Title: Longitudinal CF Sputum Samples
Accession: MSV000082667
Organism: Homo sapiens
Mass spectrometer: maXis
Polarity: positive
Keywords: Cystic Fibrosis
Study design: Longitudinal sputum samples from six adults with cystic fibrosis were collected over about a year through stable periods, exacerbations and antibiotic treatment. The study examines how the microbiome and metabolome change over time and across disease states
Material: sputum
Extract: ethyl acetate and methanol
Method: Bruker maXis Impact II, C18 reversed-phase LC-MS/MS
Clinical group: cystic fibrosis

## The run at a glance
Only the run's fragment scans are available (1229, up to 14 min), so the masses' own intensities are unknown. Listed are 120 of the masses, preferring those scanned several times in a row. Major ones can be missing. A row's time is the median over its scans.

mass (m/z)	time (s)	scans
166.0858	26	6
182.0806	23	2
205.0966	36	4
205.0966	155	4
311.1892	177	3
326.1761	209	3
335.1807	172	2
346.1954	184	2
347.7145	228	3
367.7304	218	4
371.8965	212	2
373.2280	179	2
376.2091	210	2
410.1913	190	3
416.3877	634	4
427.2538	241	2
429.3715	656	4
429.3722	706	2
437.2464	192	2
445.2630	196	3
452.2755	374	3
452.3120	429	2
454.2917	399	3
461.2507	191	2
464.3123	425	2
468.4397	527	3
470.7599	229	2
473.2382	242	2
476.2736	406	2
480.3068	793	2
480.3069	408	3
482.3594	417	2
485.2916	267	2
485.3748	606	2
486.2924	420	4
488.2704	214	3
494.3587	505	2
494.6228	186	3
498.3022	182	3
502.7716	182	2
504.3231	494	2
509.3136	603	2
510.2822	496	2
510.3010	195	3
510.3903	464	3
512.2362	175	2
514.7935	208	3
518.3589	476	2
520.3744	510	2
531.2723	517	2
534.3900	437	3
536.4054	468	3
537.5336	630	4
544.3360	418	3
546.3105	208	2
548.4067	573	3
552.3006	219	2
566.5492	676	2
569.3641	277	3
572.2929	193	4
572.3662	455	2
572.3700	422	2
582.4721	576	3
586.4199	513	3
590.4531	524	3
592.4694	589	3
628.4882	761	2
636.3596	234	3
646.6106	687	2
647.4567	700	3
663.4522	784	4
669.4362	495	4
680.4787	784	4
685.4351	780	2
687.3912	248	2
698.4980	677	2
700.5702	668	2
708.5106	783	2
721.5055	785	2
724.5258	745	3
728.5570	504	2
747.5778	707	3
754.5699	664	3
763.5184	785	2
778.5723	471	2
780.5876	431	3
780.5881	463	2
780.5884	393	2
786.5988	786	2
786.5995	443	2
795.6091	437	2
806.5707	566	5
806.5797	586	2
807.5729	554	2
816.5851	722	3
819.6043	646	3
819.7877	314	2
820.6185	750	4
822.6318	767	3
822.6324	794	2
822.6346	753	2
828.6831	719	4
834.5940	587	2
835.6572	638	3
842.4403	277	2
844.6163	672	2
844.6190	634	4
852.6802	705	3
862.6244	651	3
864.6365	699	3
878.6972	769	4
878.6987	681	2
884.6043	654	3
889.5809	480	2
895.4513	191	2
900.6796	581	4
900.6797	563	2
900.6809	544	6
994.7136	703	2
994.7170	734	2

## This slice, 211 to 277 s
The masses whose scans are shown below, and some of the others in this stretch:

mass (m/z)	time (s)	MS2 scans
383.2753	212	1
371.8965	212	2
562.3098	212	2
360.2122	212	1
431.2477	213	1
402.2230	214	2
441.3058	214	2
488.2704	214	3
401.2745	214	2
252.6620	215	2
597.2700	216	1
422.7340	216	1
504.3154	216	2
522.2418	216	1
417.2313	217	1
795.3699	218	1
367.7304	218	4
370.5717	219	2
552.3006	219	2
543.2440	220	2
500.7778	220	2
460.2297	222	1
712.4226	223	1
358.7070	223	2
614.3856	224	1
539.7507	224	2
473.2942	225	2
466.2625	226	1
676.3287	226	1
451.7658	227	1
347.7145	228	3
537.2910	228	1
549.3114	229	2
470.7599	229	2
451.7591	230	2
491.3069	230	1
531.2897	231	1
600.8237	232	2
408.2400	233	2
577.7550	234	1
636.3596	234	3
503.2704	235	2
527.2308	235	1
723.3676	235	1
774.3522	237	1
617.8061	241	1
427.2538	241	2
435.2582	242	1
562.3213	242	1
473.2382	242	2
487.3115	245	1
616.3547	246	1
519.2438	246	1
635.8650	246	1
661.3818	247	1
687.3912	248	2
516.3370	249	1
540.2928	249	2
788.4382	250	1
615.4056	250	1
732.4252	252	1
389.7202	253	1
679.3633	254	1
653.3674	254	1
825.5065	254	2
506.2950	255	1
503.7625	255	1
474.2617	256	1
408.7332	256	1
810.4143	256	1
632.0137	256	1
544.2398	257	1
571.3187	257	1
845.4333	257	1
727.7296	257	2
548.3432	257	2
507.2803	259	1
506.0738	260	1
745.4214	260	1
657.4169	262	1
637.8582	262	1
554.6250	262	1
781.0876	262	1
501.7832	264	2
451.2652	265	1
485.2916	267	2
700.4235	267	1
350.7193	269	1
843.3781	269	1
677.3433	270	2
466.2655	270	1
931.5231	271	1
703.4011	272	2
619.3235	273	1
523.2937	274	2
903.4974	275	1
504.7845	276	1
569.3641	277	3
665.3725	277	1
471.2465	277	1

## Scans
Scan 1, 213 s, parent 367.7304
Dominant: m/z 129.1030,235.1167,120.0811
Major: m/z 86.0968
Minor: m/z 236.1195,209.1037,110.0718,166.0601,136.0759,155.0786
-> Fragments with one fitting formula: 166.0601 C7H8N3O2+.

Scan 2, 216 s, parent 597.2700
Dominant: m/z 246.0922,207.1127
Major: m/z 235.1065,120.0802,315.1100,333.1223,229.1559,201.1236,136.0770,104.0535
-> Fragments with one fitting formula: 120.0802 C8H10N+. Often a marker: 120.0802 (phenylalanine immonium); isomers are possible.

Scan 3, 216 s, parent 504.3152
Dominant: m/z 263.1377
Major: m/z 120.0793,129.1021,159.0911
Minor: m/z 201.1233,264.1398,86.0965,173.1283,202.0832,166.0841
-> Fragments with one fitting formula: 173.1283 C8H17N2O2+, 159.0911 C10H11N2+, 129.1021 C6H13N2O+, 86.0965 C5H12N+. Often a marker: 159.0911 (tryptophan immonium), 86.0965 (leucine or isoleucine immonium); isomers are possible.

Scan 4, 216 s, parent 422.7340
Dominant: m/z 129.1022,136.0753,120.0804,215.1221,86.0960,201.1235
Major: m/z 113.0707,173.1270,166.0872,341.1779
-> Fragments with one fitting formula: 136.0753 C8H10NO+, 129.1022 C6H13N2O+, 120.0804 C8H10N+, 113.0707 C5H9N2O+, 86.0960 C5H12N+. Often a marker: 136.0753 (tyrosine immonium), 120.0804 (phenylalanine immonium), 86.0960 (leucine or isoleucine immonium); isomers are possible.

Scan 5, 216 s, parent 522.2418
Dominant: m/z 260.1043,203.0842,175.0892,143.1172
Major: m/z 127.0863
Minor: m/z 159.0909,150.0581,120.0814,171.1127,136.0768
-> Tentative composition C21H40N5O6S2+.
Fragment ions:
- 175.0892: C7H15N2OS+
- 171.1127: C8H15N2O2+
- 159.0909: C10H11N2+
- 150.0581: C5H12NO2S+
- 143.1172: C7H15N2O+
- 127.0863: C6H11N2O+
- 120.0814: C8H10N+

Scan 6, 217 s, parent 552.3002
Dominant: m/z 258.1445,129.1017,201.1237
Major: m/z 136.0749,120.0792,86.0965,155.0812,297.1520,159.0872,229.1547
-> Tentative composition C26H42N5O8+. A better scan would help confirm this.
Fragment ions:
- 258.1445: C11H20N3O4+
- 229.1547: C11H21N2O3+
- 201.1237: C9H17N2O3+
- 159.0872: C5H11N4O2+
- 155.0812: C7H11N2O2+
- 136.0749: C8H10NO+
- 129.1017: C6H13N2O+
- 86.0965: C5H12N+

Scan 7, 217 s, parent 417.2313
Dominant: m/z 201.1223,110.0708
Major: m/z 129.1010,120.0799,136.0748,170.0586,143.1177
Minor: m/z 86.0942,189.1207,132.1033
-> Fragments with one fitting formula: 143.1177 C7H15N2O+, 136.0748 C8H10NO+, 110.0708 C5H8N3+. Often a marker: 136.0748 (tyrosine immonium), 110.0708 (histidine immonium); isomers are possible.

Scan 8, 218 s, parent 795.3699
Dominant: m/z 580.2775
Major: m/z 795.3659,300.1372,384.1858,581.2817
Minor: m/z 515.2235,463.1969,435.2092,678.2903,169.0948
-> Tentative composition C35H55N8O11S+.

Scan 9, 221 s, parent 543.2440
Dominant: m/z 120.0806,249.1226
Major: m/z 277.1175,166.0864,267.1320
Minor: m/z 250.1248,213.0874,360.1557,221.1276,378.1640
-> Ion C27H35N4O8+, likely [M+H]+ of C27H34N4O8; structure open.
Fragment ions:
- 378.1640: C18H24N3O6+
- 360.1557: C20H24O6+•
- 277.1175: C14H17N2O4+
- 249.1226: C13H17N2O3+
- 221.1276: C12H17N2O2+
- 166.0864: C9H12NO2+
- 120.0806: C8H10N+
Candidates for C27H34N4O8 [M+H]+, with the chance of each:
- CC(O)C(NC(=O)C(CCC(=O)O)NC(=O)C(N)Cc1ccccc1)C(=O)NC(Cc1ccccc1)C(=O)O (in silico), p=0.16
- other, p=0.84

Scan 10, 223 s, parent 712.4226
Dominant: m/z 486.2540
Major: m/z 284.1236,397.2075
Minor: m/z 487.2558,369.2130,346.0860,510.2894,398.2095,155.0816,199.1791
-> Ion C33H58N7O10+, likely [M+H]+ of C33H57N7O10; structure open. Likely class: Carboxylic acids and derivatives.
Fragment ions:
- 510.2894: C24H40N5O7+
- 486.2540: C21H36N5O8+
- 397.2075: C18H29N4O6+
- 369.2130: C17H29N4O5+
- 199.1791: C11H23N2O+
- 155.0816: C7H11N2O2+

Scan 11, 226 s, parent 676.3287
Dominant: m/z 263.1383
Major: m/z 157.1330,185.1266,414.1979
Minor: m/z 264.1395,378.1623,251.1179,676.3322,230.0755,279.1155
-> Ion C31H46N7O10+, likely [M+H]+ of C31H45N7O10; structure open. Likely class: Peptidomimetics.
Fragment ions:
- 676.3322: C31H46N7O10+ (precursor)
- 414.1979: C17H28N5O7+
- 279.1155: C22H15+
- 263.1383: C14H19N2O3+
- 251.1179: C16H15N2O+
- 230.0755: C8H12N3O5+
- 157.1330: C8H17N2O+

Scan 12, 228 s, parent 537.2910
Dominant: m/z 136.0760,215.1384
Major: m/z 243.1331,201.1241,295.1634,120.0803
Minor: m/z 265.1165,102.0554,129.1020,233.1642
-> Ion C26H41N4O8+, likely [M+H]+ of C26H40N4O8; structure open. Likely class: Polypeptides.
Fragment ions:
- 295.1634: C15H23N2O4+
- 265.1165: C13H17N2O4+
- 243.1331: C11H19N2O4+
- 233.1642: C14H21N2O+
- 215.1384: C10H19N2O3+
- 136.0760: C8H10NO+
- 129.1020: C6H13N2O+
- 120.0803: C8H10N+
- 102.0554: C4H8NO2+

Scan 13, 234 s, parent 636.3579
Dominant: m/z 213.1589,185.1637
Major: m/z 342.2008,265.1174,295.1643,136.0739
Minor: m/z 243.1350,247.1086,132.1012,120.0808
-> Ion C31H50N5O9+, likely [M+H]+ of C31H49N5O9; structure open.
Fragment ions:
- 342.2008: C16H28N3O5+
- 295.1643: C15H23N2O4+
- 265.1174: C13H17N2O4+
- 243.1350: C14H17N3O+•
- 213.1589: C11H21N2O2+
- 185.1637: C10H21N2O+
- 136.0739: C6H8N4+•
- 132.1012: C6H14NO2+
- 120.0808: C8H10N+

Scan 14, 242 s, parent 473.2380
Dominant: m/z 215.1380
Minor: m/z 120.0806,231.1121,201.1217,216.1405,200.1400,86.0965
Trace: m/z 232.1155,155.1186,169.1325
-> Composition C24H33N4O6+; not identified further.
Fragment ions:
- 231.1121: C13H15N2O2+
- 215.1380: C10H19N2O3+
- 169.1325: C9H17N2O+
- 120.0806: C8H10N+
- 86.0965: C5H12N+

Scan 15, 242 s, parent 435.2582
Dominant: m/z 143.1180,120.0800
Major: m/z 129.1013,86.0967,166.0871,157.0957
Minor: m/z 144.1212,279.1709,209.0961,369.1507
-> Ion C22H35N4O5+, likely [M+H]+ of C22H34N4O5; structure open. Likely class: Polypeptides.
Fragment ions:
- 209.0961: C15H13O+
- 157.0957: C7H13N2O2+
- 143.1180: C7H15N2O+
- 129.1013: C6H13N2O+
- 120.0800: C8H10N+
- 86.0967: C5H12N+

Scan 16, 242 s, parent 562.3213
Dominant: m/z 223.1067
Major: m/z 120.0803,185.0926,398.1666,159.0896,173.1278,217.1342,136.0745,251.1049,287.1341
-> Ion C28H44N5O7+, likely [M+H]+ of C28H43N5O7; structure open. Likely class: Polypeptides.
Fragment ions:
- 398.1666: C16H24N5O7+
- 287.1341: C11H19N4O5+
- 251.1049: C15H13N3O+•
- 223.1067: C11H15N2O3+
- 173.1278: C8H17N2O2+
- 136.0745: C8H10NO+
- 120.0803: C8H10N+
Candidates for C28H43N5O7 [M+H]+, with the chance of each:
- CC(C)CC(NC(=O)C(CO)NC(=O)C1CCCN1C(=O)C(N)Cc1ccccc1)C(=O)NC(C(=O)O)C(C)C (in silico), p=0.07
- CCC(C)C(NC(=O)C(CO)NC(=O)C1CCCN1C(=O)C(N)Cc1ccccc1)C(=O)NC(C(=O)O)C(C)C (in silico), p=0.03
- other, p=0.90

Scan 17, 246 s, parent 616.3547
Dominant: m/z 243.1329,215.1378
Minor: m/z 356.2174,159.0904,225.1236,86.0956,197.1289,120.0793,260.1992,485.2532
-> Ion C28H50N5O10+, likely [M+H]+ of C28H49N5O10; structure open.
Fragment ions:
- 356.2174: C17H30N3O5+
- 260.1992: C17H26NO+
- 243.1329: C11H19N2O4+
- 225.1236: C11H17N2O3+
- 215.1378: C10H19N2O3+
- 159.0904: C10H11N2+
- 86.0956: C5H12N+

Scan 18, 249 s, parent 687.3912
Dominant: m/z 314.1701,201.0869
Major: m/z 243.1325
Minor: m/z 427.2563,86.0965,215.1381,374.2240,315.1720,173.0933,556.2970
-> Ion C31H55N6O11+, likely [M+H]+ of C31H54N6O11; structure open.
Fragment ions:
- 556.2970: C25H42N5O9+
- 427.2563: C22H37NO7+•
- 374.2240: C12H32N5O8+
- 314.1701: C14H24N3O5+
- 243.1325: C11H19N2O4+
- 215.1381: C10H19N2O3+
- 173.0933: C10H11N3+•
- 86.0965: C5H12N+

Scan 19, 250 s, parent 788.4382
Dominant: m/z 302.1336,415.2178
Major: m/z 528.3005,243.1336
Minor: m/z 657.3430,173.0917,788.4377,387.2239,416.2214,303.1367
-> Ion C35H62N7O13+, likely [M+H]+ of C35H61N7O13; structure open. Likely class: Carboxylic acids and derivatives.
Fragment ions:
- 788.4377: C35H62N7O13+ (precursor)
- 657.3430: C29H49N6O11+
- 415.2178: C18H31N4O7+
- 302.1336: C12H20N3O6+
- 173.0917: C7H13N2O3+

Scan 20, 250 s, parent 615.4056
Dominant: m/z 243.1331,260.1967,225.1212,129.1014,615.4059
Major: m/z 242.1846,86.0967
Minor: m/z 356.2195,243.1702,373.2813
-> Ion C29H55N6O8+, likely [M+H]+ of C29H54N6O8; structure open. Likely class: Carboxylic acids and derivatives.
Fragment ions:
- 615.4059: C29H55N6O8+ (precursor)
- 260.1967: C12H26N3O3+
- 243.1702: C12H23N2O3+
- 243.1331: C11H19N2O4+
- 225.1212: C9H15N5O2+•
- 129.1014: C6H13N2O+
- 86.0967: C5H12N+

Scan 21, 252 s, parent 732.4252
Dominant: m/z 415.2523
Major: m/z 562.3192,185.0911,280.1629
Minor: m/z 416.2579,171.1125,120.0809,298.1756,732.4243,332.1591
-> Ion C36H58N7O9+, likely [M+H]+ of C36H57N7O9; structure open.
Fragment ions:
- 732.4243: C36H58N7O9+ (precursor)
- 562.3192: C23H44N7O9+
- 332.1591: C17H22N3O4+
- 185.0911: C8H13N2O3+
- 171.1125: C8H15N2O2+
- 120.0809: C8H10N+

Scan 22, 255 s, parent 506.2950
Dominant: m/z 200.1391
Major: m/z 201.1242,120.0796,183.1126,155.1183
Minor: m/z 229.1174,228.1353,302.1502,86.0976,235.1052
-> Ion C25H40N5O6+, likely [M+H]+ of C25H39N5O6; structure open.
Fragment ions:
- 302.1502: C18H22O4+•
- 229.1174: C10H17N2O4+
- 200.1391: C9H18N3O2+
- 183.1126: C9H15N2O2+
- 155.1183: C8H15N2O+
- 120.0796: C8H10N+

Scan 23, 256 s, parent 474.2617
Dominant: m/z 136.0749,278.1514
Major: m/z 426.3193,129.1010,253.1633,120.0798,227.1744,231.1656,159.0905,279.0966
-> Fragments with one fitting formula: 136.0749 C8H10NO+. Often a marker: 136.0749 (tyrosine immonium); isomers are possible.

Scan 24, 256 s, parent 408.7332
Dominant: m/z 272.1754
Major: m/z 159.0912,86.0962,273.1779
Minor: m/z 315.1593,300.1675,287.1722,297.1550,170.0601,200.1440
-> Fragments with one fitting formula: 159.0912 C10H11N2+, 86.0962 C5H12N+. Often a marker: 159.0912 (tryptophan immonium), 86.0962 (leucine or isoleucine immonium); isomers are possible.

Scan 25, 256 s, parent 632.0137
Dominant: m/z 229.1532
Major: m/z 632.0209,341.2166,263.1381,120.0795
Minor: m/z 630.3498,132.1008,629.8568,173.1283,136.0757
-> Fragments with one fitting formula: 173.1283 C8H17N2O2+, 136.0757 C8H10NO+. Often a marker: 136.0757 (tyrosine immonium); isomers are possible.

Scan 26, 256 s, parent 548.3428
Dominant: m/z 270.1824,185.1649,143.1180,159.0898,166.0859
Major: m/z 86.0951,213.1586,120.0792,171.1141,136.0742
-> Ion C28H46N5O6+, likely [M+H]+ of C28H45N5O6; structure open. Likely class: Polypeptides.
Fragment ions:
- 213.1586: C11H21N2O2+
- 185.1649: C10H21N2O+
- 166.0859: C9H12NO2+
- 143.1180: C7H15N2O+
- 136.0742: C6H8N4+•

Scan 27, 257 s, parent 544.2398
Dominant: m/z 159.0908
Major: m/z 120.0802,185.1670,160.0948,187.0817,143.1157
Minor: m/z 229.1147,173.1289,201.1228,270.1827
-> Tentative composition C26H34N5O8+. A better scan would help confirm this.
Fragment ions:
- 201.1228: C9H17N2O3+
- 187.0817: C6H11N4O3+
- 173.1289: C8H17N2O2+
- 159.0908: C10H11N2+
- 120.0802: C8H10N+

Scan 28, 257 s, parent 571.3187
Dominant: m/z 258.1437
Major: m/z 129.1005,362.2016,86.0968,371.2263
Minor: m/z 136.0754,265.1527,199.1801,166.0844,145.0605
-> Fragments with one fitting formula: 145.0605 C5H9N2O3+, 136.0754 C8H10NO+. Often a marker: 136.0754 (tyrosine immonium); isomers are possible.

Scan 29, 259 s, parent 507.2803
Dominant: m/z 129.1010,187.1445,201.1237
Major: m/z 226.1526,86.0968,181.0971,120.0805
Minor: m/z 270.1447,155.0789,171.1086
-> Tentative composition C25H39N4O7+.
Fragment ions:
- 270.1447: C12H20N3O4+
- 201.1237: C9H17N2O3+
- 181.0971: C9H13N2O2+
- 129.1010: C6H13N2O+
- 120.0805: C8H10N+
- 86.0968: C5H12N+
Candidates for C25H38N4O7 [M+H]+, with the chance of each:
- CC(C)CC(NC(=O)C(NC(=O)C(N)CCC(=O)O)C(C)C)C(=O)NC(Cc1ccccc1)C(=O)O, p=0.09
- CCC(C)C(NC(=O)C(N)CCCCNC(=O)CCC(=O)O)C(=O)NC(Cc1ccccc1)C(=O)O (in silico), p=0.03
- other, p=0.88

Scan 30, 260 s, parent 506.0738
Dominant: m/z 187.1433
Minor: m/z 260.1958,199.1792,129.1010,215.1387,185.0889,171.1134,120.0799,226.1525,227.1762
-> Fragments with one fitting formula: 120.0799 C8H10N+. Often a marker: 120.0799 (phenylalanine immonium); isomers are possible.

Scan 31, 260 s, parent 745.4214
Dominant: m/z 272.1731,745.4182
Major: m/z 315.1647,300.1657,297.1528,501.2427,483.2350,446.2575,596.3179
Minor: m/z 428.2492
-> Ion C36H57N8O9+, likely [M+H]+ of C36H56N8O9; structure open. Likely class: Polypeptides.
Fragment ions:
- 745.4182: C36H57N8O9+ (precursor)
- 596.3179: C30H42N7O6+
- 501.2427: C24H33N6O6+
- 446.2575: C17H34N8O6+•
- 428.2492: C19H34N5O6+
- 300.1657: C12H22N5O4+
- 297.1528: C12H25O8+

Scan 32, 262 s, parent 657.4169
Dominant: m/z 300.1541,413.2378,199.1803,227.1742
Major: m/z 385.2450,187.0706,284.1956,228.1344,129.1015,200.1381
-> Ion C31H57N6O9+, likely [M+H]+ of C31H56N6O9; structure open.
Fragment ions:
- 413.2378: C19H33N4O6+
- 385.2450: C20H35NO6+•
- 300.1541: C13H22N3O5+
- 284.1956: C14H26N3O3+
- 228.1344: C10H18N3O3+
- 227.1742: C12H23N2O2+
- 200.1381: C9H18N3O2+
- 199.1803: C11H23N2O+
- 187.0706: C7H11N2O4+
- 129.1015: C6H13N2O+

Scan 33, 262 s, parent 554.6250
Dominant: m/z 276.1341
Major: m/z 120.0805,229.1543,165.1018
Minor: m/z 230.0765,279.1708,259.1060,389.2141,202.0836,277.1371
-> Fragments with one fitting formula: 165.1018 C9H13N2O+, 120.0805 C8H10N+. Often a marker: 120.0805 (phenylalanine immonium); isomers are possible.

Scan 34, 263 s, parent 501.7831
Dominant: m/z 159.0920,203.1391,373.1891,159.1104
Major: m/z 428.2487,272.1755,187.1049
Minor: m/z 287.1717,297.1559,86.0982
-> Unassigned.

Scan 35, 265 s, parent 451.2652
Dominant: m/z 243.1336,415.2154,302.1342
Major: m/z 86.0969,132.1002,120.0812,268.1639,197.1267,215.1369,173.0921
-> Fragments with one fitting formula: 173.0921 C7H13N2O3+.

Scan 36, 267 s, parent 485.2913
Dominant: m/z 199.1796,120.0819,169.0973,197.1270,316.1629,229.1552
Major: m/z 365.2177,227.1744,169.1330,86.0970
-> Fragments with one fitting formula: 169.1330 C9H17N2O+.

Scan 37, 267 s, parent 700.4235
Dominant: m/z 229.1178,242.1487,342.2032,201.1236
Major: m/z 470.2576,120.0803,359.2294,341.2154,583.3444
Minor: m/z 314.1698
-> Composition C32H58N7O10+; not identified further. Likely class: Carboxylic acids and derivatives.
Fragment ions:
- 342.2032: C17H24N7O+
- 341.2154: C15H33O8+
- 314.1698: C14H24N3O5+
- 242.1487: C11H20N3O3+
- 229.1178: C10H17N2O4+
- 201.1236: C9H17N2O3+
- 120.0803: C8H10N+

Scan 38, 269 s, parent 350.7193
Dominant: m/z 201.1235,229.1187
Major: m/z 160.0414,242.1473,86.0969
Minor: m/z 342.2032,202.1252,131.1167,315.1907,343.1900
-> No confident match or formula.

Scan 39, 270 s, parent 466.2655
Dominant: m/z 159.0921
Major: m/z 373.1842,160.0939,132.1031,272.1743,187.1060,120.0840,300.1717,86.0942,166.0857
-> Unknown.

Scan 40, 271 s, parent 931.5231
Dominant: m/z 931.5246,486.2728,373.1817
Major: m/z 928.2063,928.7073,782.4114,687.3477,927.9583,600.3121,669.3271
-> Ion C44H71N10O12+, likely [M+H]+ of C44H70N10O12; structure open. A better scan would help confirm this.
Fragment ions:
- 931.5246: C44H71N10O12+ (precursor)
- 687.3477: C36H51N2O11+
- 486.2728: C30H36N3O3+

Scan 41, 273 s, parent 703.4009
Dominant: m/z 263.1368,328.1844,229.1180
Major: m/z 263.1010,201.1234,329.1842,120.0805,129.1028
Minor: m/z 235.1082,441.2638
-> Tentative composition C35H55N6O9+.
Fragment ions:
- 329.1842: C19H25N2O3+
- 328.1844: C13H24N6O4+•
- 263.1368: C12H17N5O2+•
- 263.1010: C13H15N2O4+
- 201.1234: C9H17N2O3+
- 129.1028: C6H13N2O+
- 120.0805: C8H10N+
Candidates for C35H54N6O9 [M+H]+, with the chance of each:
- CCC(C)C(NC(=O)C(CC(=O)O)NC(=O)C(NC(=O)C(N)C(C)C)C(C)CC)C(=O)NC(Cc1ccccc1)C(=O)N1CCCC1C(=O)O (in silico), p=0.10
- other, p=0.90

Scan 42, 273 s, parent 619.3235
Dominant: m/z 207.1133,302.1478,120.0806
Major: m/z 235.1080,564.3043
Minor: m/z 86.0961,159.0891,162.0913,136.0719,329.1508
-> Fragments with one fitting formula: 120.0806 C8H10N+, 86.0961 C5H12N+. Often a marker: 120.0806 (phenylalanine immonium), 86.0961 (leucine or isoleucine immonium); isomers are possible.

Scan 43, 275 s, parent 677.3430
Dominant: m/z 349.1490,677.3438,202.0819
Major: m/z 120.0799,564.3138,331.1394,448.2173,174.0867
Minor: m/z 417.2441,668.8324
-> Fragments with one fitting formula: 174.0867 C6H12N3O3+, 120.0799 C8H10N+. Often a marker: 120.0799 (phenylalanine immonium); isomers are possible.

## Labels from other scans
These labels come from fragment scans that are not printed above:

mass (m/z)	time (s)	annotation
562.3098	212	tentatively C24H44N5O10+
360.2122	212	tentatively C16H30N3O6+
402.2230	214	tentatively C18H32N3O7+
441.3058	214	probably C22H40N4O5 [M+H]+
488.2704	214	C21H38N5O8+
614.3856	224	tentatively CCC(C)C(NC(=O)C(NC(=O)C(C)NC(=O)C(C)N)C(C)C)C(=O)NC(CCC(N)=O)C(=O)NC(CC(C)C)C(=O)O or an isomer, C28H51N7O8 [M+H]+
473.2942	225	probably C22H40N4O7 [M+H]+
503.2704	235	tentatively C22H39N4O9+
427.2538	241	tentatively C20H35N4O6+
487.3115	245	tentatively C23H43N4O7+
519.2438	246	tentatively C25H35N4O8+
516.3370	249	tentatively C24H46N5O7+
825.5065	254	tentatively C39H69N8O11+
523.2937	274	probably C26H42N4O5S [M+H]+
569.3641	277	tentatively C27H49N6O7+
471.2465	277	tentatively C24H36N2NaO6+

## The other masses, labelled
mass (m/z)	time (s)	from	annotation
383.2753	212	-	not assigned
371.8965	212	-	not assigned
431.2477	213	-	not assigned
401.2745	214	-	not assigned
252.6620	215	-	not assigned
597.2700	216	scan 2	not assigned
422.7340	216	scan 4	not assigned
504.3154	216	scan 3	not assigned
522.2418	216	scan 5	tentatively C21H40N5O6S2+
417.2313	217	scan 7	not assigned
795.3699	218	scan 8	tentatively C35H55N8O11S+
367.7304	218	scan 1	not assigned
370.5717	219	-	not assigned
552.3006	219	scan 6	tentatively C26H42N5O8+
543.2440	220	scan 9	probably C27H34N4O8 [M+H]+
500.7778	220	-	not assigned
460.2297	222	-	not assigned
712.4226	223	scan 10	probably C33H57N7O10 [M+H]+
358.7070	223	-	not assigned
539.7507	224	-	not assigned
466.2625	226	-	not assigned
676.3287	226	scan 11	probably C31H45N7O10 [M+H]+
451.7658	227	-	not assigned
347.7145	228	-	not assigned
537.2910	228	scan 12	probably C26H40N4O8 [M+H]+
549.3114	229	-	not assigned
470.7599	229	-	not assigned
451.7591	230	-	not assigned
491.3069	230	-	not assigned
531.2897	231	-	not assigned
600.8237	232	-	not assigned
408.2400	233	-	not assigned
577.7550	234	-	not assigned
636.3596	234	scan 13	probably C31H49N5O9 [M+H]+
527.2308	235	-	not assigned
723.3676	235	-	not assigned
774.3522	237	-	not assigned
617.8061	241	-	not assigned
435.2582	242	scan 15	probably C22H34N4O5 [M+H]+
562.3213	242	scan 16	probably C28H43N5O7 [M+H]+
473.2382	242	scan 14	C24H33N4O6+
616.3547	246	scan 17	probably C28H49N5O10 [M+H]+
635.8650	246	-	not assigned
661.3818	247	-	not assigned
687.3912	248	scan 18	probably C31H54N6O11 [M+H]+
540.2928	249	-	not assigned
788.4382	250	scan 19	probably C35H61N7O13 [M+H]+
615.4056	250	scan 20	probably C29H54N6O8 [M+H]+
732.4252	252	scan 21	probably C36H57N7O9 [M+H]+
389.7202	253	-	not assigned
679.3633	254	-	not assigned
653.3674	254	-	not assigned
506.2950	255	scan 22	probably C25H39N5O6 [M+H]+
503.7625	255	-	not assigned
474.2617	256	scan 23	not assigned
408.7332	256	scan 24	not assigned
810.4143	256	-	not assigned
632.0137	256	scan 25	not assigned
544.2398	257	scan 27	tentatively C26H34N5O8+
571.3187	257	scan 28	not assigned
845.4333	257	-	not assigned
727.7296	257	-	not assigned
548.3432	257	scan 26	probably C28H45N5O6 [M+H]+
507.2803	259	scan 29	tentatively C25H39N4O7+
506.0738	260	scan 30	not assigned
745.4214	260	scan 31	probably C36H56N8O9 [M+H]+
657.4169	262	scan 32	probably C31H56N6O9 [M+H]+
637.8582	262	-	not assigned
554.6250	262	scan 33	not assigned
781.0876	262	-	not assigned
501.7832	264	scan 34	not assigned
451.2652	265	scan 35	not assigned
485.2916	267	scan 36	not assigned
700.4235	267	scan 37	C32H58N7O10+
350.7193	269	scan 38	not assigned
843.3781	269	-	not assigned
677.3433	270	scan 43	not assigned
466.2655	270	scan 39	not assigned
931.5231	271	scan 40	probably C44H70N10O12 [M+H]+
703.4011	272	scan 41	tentatively C35H55N6O9+
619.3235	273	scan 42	not assigned
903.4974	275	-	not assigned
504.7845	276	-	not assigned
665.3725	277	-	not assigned